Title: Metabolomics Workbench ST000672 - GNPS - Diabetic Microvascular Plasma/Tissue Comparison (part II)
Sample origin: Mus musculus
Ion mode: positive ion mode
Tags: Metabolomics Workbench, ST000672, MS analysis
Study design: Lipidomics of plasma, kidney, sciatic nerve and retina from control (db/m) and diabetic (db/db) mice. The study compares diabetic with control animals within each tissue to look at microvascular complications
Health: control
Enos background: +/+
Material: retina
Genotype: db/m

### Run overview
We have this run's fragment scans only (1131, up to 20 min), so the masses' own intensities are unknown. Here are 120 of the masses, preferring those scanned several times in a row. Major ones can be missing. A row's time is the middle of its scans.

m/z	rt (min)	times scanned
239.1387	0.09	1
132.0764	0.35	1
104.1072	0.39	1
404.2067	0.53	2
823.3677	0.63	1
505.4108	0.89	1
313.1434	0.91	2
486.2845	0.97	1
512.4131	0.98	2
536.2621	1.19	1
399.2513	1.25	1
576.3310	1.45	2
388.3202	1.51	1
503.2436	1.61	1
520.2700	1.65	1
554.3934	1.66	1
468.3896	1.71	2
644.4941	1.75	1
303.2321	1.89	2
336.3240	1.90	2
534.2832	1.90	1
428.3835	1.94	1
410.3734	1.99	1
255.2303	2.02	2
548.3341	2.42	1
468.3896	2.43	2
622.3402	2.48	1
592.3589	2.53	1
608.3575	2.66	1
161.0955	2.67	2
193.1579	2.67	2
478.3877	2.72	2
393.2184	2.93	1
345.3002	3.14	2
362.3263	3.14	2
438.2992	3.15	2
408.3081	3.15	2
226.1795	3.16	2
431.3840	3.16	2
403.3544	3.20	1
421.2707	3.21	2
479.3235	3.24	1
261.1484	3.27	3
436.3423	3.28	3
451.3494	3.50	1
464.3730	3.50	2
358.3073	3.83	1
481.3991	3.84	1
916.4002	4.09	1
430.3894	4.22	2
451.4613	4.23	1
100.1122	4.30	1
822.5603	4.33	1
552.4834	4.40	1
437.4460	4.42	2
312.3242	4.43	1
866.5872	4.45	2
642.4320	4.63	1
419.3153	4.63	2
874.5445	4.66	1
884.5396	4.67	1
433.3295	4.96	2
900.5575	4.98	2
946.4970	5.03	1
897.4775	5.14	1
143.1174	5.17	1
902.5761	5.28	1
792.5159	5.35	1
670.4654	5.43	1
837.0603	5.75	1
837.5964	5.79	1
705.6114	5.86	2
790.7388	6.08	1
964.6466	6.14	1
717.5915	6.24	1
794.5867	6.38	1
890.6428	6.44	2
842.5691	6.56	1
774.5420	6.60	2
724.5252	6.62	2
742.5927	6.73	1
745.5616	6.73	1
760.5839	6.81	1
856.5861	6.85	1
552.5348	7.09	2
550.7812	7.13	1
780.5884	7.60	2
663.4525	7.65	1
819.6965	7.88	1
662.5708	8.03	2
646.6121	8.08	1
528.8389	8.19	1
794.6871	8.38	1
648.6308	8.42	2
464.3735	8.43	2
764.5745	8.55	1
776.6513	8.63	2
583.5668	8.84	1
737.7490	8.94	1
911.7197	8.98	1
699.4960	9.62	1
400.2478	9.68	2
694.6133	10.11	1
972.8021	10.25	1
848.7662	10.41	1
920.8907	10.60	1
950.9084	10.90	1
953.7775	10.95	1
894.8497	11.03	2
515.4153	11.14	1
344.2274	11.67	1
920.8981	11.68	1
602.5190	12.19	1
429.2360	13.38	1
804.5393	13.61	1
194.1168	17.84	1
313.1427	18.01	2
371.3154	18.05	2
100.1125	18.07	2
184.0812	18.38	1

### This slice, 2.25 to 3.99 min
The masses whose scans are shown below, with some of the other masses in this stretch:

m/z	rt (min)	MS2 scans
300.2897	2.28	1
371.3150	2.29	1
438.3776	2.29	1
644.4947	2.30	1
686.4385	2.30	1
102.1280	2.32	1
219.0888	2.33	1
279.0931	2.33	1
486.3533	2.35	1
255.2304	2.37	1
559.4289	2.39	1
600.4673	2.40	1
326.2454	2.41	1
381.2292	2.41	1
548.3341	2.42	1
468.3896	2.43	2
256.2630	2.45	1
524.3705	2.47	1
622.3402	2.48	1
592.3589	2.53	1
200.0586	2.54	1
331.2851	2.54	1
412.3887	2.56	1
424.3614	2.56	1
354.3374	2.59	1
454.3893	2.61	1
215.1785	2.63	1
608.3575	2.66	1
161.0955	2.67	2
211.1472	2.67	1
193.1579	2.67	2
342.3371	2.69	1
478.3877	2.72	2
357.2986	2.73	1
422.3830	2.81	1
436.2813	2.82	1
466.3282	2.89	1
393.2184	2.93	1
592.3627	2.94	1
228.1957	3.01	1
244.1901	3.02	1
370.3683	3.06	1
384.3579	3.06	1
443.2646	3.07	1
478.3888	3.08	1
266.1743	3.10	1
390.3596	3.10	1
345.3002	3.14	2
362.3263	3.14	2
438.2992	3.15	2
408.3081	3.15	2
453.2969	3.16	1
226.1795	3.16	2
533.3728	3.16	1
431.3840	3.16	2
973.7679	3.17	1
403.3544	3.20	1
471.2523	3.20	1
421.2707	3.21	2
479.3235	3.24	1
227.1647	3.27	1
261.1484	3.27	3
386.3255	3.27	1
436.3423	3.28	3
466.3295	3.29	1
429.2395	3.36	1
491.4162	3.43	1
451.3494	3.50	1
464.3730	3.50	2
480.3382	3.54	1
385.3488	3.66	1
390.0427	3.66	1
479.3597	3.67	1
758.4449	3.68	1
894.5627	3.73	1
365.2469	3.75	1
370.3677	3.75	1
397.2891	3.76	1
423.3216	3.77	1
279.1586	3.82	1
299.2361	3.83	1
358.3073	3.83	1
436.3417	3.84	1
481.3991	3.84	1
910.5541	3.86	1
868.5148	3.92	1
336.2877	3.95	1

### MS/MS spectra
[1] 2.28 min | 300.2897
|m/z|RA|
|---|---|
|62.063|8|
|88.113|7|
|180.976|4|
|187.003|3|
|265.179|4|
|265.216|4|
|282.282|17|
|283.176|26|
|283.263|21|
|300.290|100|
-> Ion formula C18H38NO2+; adduct and structure open. A better scan would help confirm this.

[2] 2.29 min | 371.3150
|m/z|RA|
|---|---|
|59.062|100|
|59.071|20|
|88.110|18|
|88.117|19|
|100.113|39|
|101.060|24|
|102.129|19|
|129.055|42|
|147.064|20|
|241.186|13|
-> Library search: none. No confident formula. Low-mass fragments fit 129.055 C6H9O3+, 102.129 C6H16N+, 101.060 C5H9O2+, 100.113 C6H14N+.

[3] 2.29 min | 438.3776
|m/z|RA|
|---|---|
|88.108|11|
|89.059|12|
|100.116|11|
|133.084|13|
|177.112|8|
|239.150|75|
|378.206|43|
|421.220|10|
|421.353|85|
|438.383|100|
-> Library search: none. No confident formula. Precursor loses NH3 to 421.353. Low-mass fragments fit 89.059 C4H9O2+.

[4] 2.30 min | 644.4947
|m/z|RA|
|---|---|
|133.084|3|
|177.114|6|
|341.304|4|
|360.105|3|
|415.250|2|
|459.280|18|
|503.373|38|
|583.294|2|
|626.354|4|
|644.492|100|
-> Best ion formula, uncertain: C32H70NO11+. A better scan would help confirm this.

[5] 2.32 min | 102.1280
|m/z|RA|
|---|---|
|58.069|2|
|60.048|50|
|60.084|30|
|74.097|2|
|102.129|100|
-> Best ion formula, uncertain: C6H16N+.

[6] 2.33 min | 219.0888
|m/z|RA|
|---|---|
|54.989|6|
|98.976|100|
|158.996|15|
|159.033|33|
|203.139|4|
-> Likely metal adduct ion.

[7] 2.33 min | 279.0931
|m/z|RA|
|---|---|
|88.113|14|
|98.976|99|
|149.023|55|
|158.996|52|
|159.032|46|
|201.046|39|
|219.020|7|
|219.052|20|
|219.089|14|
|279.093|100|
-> Ion formula C18H16OP+; adduct and structure open. Much of the strong signal is not assigned to this ion.

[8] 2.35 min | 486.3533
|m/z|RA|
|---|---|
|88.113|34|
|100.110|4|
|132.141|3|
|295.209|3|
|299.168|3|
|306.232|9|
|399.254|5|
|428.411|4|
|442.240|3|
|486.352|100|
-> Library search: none. Candidate ion formulas, none certain: C25H48N3O6+, score 0.48. Low-mass fragments fit 88.113 C5H14N+.

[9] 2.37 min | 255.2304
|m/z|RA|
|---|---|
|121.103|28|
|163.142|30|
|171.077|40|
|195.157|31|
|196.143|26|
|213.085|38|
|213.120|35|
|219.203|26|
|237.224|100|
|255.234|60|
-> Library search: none. No confident formula.

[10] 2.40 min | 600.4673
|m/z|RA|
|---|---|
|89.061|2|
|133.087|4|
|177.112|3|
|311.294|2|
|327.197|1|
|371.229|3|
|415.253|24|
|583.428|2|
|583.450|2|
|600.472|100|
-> [M+NH4]+ of C30H62O10; a weak lead is Polidocanol, CCCCCCCCCCCCOCCOCCOCCOCCOCCOCCOCCOCCOCCO or something close to it. Likely class: Organooxygen compounds.
Peaks:
- 89.061 C4H9O2+
- 133.087 C6H13O3+
- 177.112 C8H17O4+
- 311.294 C20H39O2+
- 371.229 C16H35O9+
- 415.253 C18H39O10+
- 600.472 C30H66NO10+ (precursor)

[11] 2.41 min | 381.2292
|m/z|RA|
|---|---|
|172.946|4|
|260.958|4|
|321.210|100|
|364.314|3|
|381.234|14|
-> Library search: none. Candidate ion formulas, none certain: C21H34ClN2O2+, score 0.08.

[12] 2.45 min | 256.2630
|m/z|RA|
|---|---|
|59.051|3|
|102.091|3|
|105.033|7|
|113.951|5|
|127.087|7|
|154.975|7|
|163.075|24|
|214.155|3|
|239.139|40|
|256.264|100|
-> Best ion formula, uncertain: C16H34NO+.

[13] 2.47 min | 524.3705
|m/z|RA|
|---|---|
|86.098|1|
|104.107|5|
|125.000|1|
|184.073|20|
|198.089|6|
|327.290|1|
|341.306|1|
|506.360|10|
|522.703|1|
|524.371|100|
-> Level 3: LPC 18:0 | C26H54NO7P | [M+H]+. Branching and the place of the chain on the backbone are not determined.
Peaks:
- 104.107 C5H14NO+
- 125.000 C2H6O4P+
- 184.073 C5H15NO4P+
- 198.089 C6H17NO4P+
- 327.290 C20H39O3+
- 341.306 C21H41O3+
- 506.360 C26H53NO6P+
- 524.371 C26H55NO7P+ (precursor)

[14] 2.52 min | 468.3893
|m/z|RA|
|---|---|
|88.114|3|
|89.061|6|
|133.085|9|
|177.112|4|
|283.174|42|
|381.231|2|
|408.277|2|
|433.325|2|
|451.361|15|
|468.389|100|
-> [M+NH4]+ of C24H50O7; a weak lead is Hexaethylene glycol monododecyl ether, CCCCCCCCCCCCOCCOCCOCCOCCOCCOCCO or something close to it. Likely class: Organooxygen compounds.
Peaks:
- 283.174 C12H27O7+
- 451.361 C24H51O7+
- 468.389 C24H54NO7+ (precursor)
Structure candidates for C24H50O7 [M+NH4]+, most likely first:
- Hexaethylene glycol monododecyl ether, CCCCCCCCCCCCOCCOCCOCCOCCOCCOCCO 0.27
- CCCCCCCCCCC(C)OCCOCCOCCOCCOCCOCCO (in silico) 0.04
- CCCCCCCC(CCCC)OCCOCCOCCOCCOCCOCCO 0.03
- none of these 0.66

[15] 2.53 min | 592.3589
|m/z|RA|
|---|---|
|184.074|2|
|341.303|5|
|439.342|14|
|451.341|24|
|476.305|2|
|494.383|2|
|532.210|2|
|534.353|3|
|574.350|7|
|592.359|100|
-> Best ion formula, uncertain: C27H56NNaO9P+. Another ion of the same compound would help confirm this.
Peaks:
- 341.303 C21H41O3+
- 451.341 C25H48NaO5+
- 494.383 C27H53NNaO5+
- 574.350 C27H54NNaO8P+
- 592.359 C27H56NNaO9P+ (precursor)

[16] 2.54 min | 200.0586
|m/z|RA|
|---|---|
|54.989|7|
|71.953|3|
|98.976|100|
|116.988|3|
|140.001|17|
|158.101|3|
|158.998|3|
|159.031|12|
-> Likely calcium adduct ion: CaC7H14NO3+.

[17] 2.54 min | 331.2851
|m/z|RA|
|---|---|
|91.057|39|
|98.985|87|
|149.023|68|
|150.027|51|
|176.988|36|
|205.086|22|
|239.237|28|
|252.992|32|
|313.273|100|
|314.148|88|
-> Likely the lipid MG 16:0 (C19H38O4, [M+H]+).

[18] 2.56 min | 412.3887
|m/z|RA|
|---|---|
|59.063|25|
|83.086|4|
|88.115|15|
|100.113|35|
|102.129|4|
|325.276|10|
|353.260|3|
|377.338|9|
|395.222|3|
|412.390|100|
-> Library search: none. No confident formula. Low-mass fragments fit 102.129 C6H16N+, 83.086 C6H11+.

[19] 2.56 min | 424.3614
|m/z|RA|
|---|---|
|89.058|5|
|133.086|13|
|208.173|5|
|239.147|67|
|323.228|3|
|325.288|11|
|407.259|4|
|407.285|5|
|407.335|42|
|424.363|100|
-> Best ion formula, uncertain: C22H50NO6+. A better scan would help confirm this.

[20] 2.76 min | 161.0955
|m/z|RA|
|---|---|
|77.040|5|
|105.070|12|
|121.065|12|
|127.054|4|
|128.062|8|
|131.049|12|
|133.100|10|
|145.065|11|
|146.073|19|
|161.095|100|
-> Ion formula C11H13O+; adduct and structure open.
Peaks:
- 105.070 C8H9+
- 121.065 C8H9O+
- 127.054 C10H7+
- 128.062 C10H8+•
- 131.049 C9H7O+
- 145.065 C10H9O+
- 146.073 C10H10O+•
- 161.095 C11H13O+ (precursor)

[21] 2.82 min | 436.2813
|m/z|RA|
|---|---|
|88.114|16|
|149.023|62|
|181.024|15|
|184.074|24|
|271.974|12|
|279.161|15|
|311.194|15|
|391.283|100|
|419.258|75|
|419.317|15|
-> Best ion formula, uncertain: C21H43NO6P+. This spectrum alone may not be enough to confirm it.
Peaks:
- 149.023 C8H5O3+
- 184.074 C5H15NO4P+
- 419.258 C21H40O6P+

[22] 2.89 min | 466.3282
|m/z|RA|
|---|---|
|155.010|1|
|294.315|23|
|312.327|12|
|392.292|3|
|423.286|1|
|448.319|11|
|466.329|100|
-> C23H49NO6P+; most likely C23H48NO6P as [M+H]+. No structure assigned. Likely class: Glycerophospholipids.
Peaks:
- 294.315 C20H40N+
- 312.327 C20H42NO+
- 392.292 C20H43NO4P+
- 448.319 C23H47NO5P+
- 466.329 C23H49NO6P+ (precursor)

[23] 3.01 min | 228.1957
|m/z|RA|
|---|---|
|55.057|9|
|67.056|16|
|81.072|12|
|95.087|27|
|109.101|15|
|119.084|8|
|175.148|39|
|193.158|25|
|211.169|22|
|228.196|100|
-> Ion formula C13H26NO2+; adduct and structure open. Likely class: Fatty Acyls.
Peaks:
- 109.101 C8H13+
- 175.148 C13H19+
- 193.158 C13H21O+
- 211.169 C13H23O2+
- 228.196 C13H26NO2+ (precursor)

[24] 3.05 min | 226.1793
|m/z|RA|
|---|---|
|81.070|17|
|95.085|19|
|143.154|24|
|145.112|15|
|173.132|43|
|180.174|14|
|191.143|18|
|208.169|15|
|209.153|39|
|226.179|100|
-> Ion formula C13H24NO2+; adduct and structure open.
Peaks:
- 81.070 C6H9+
- 95.085 C7H11+
- 173.132 C13H17+
- 180.174 C12H22N+
- 191.143 C13H19O+
- 208.169 C13H22NO+
- 209.153 C13H21O2+
- 226.179 C13H24NO2+ (precursor)

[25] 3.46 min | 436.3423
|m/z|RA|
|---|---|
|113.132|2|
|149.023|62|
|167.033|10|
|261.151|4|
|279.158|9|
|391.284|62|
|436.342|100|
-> C26H46NO4+; most likely C26H42O4 as [M+NH4]+. No structure assigned. Likely class: Benzene and substituted derivatives.
Peaks:
- 149.023 C8H5O3+
- 279.158 C16H23O4+
- 391.284 C24H39O4+
- 436.342 C26H46NO4+ (precursor)

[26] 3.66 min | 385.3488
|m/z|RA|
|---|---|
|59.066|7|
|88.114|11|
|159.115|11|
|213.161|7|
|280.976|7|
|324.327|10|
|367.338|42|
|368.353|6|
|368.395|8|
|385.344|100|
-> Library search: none. No confident formula. Precursor loses H2O to 367.338.

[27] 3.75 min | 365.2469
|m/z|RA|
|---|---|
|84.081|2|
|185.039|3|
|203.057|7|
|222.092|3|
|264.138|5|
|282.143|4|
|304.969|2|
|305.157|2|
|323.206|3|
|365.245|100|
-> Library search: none. No confident formula. Low-mass fragments fit 84.081 C5H10N+.

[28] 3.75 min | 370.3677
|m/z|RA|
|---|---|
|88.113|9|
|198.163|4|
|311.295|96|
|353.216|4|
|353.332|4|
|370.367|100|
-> Ion formula C23H48NO2+; adduct and structure open. A better scan would help confirm this.
Peaks:
- 311.295 C20H39O2+
- 370.367 C23H48NO2+ (precursor)

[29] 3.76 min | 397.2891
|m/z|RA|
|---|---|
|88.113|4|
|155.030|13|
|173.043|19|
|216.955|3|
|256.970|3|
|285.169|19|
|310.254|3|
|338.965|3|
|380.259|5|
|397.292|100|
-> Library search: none. No confident formula. Low-mass fragments fit 88.113 C5H14N+.

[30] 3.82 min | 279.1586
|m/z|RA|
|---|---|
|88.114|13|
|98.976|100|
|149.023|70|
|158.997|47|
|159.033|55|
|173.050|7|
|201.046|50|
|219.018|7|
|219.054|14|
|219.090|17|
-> Best ion formula, uncertain: C16H23O4+. May be an in-source fragment. Much of the strong signal is not assigned to this ion.

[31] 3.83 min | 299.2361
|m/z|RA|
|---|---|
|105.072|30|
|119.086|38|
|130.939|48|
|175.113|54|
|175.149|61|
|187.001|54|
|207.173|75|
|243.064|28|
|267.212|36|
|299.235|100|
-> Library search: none. No confident formula. Low-mass fragments fit 119.086 C9H11+.

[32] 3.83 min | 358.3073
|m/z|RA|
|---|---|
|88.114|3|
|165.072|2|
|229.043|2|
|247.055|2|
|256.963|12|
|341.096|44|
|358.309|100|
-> Best ion formula, uncertain: C22H41NNaO+. Another ion of the same compound would help confirm this.

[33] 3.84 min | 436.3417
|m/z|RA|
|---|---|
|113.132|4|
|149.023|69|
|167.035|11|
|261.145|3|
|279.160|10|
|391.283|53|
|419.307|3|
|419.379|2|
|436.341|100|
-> C26H46NO4+; most likely C26H42O4 as [M+NH4]+. No structure assigned. Likely class: Benzene and substituted derivatives.
Peaks:
- 113.132 C8H17+
- 149.023 C8H5O3+
- 167.035 C8H7O4+
- 279.160 C16H23O4+
- 391.283 C24H39O4+
- 436.341 C26H46NO4+ (precursor)

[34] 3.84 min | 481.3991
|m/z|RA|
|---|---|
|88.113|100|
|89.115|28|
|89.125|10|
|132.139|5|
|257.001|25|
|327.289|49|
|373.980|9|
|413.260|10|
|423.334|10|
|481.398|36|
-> Best ion formula, uncertain: C28H53N2O4+. Another ion of the same compound would help confirm this.

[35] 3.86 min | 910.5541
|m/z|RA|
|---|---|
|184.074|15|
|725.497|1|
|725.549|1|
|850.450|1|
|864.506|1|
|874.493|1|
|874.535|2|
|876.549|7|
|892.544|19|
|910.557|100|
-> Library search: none. No confident formula. Precursor loses H2O to 892.544, 2 H2O to 874.535.

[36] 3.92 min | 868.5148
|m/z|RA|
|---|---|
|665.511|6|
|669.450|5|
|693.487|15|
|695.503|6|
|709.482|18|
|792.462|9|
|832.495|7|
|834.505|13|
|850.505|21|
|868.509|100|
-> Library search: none. No confident formula. Precursor loses H2O to 850.505, 2 H2O to 832.495.

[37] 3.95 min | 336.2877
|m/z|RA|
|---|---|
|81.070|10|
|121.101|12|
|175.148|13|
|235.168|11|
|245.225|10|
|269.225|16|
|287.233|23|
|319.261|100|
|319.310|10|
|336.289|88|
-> Best ion formula, uncertain: C21H38NO2+. A better scan would help confirm this.

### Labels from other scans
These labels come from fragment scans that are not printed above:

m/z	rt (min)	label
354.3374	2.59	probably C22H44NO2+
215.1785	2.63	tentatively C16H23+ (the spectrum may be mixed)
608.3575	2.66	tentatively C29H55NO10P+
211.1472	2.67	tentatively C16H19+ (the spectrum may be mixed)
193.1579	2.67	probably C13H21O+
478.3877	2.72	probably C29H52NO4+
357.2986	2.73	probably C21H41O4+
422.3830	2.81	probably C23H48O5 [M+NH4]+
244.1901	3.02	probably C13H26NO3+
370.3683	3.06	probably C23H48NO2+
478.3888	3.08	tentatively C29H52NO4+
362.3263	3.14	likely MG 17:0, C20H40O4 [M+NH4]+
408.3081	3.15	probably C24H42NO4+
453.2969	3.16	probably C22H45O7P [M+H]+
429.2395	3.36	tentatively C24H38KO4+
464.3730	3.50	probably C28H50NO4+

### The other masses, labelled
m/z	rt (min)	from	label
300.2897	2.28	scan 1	probably C18H38NO2+
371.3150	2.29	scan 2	unknown
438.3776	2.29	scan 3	unknown
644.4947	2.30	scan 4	tentatively C32H70NO11+
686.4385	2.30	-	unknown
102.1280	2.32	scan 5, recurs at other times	tentatively C6H16N+ (perhaps background, or a peak's tail)
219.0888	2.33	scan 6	probably a metal adduct ion
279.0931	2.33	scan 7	probably C18H16OP+ (the spectrum may be mixed)
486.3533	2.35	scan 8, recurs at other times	unknown (perhaps background, or a peak's tail)
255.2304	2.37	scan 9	unknown
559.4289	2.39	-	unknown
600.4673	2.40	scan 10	tentatively Polidocanol or an isomer, C30H62O10 [M+NH4]+, usually a lab contaminant
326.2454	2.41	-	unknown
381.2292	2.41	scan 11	unknown
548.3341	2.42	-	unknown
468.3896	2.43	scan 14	tentatively Hexaethylene glycol monododecyl ether or an isomer, C24H50O7 [M+NH4]+, usually a lab contaminant
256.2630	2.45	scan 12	tentatively C16H34NO+
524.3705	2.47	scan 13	LPC 18:0, C26H54NO7P [M+H]+
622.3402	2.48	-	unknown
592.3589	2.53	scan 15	tentatively C27H56NNaO9P+
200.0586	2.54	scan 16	probably a calcium adduct ion
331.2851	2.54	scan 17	likely MG 16:0, C19H38O4 [M+H]+
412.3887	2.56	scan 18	unknown
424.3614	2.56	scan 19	tentatively C22H50NO6+
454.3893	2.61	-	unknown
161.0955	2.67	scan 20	C11H13O+
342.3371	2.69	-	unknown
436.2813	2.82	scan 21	tentatively C21H43NO6P+
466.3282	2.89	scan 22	probably C23H48NO6P [M+H]+
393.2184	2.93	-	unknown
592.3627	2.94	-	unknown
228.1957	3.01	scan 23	C13H26NO2+
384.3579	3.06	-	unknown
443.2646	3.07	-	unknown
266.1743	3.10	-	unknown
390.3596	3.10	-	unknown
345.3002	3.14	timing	probably [M+H]+ of the molecule that gives 362.3263 (likely MG 17:0)
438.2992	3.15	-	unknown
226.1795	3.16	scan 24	C13H24NO2+
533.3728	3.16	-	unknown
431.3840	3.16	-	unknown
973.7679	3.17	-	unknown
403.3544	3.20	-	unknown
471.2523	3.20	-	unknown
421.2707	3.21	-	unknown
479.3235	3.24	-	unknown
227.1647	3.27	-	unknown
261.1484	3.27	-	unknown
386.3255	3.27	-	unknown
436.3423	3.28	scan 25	probably C26H42O4 [M+NH4]+
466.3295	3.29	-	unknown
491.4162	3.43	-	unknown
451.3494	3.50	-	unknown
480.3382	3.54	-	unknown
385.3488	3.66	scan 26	unknown
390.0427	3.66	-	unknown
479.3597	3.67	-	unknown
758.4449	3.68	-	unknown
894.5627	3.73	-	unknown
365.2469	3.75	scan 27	unknown
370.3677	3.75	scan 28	probably C23H48NO2+
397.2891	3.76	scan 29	unknown
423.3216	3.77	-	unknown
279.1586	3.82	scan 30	tentatively C16H23O4+ (the spectrum may be mixed)
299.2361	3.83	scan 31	unknown
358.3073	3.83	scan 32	tentatively C22H41NNaO+
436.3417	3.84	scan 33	probably C26H42O4 [M+NH4]+
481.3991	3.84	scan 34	tentatively C28H53N2O4+
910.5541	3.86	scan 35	unknown
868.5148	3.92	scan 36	unknown
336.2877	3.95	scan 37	tentatively C21H38NO2+

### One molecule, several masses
- At 3.14 min, 2 masses probably come from one molecule, likely MG 17:0 (C20H40O4): 362.3263 [M+NH4]+ and 345.3002 [M+H]+.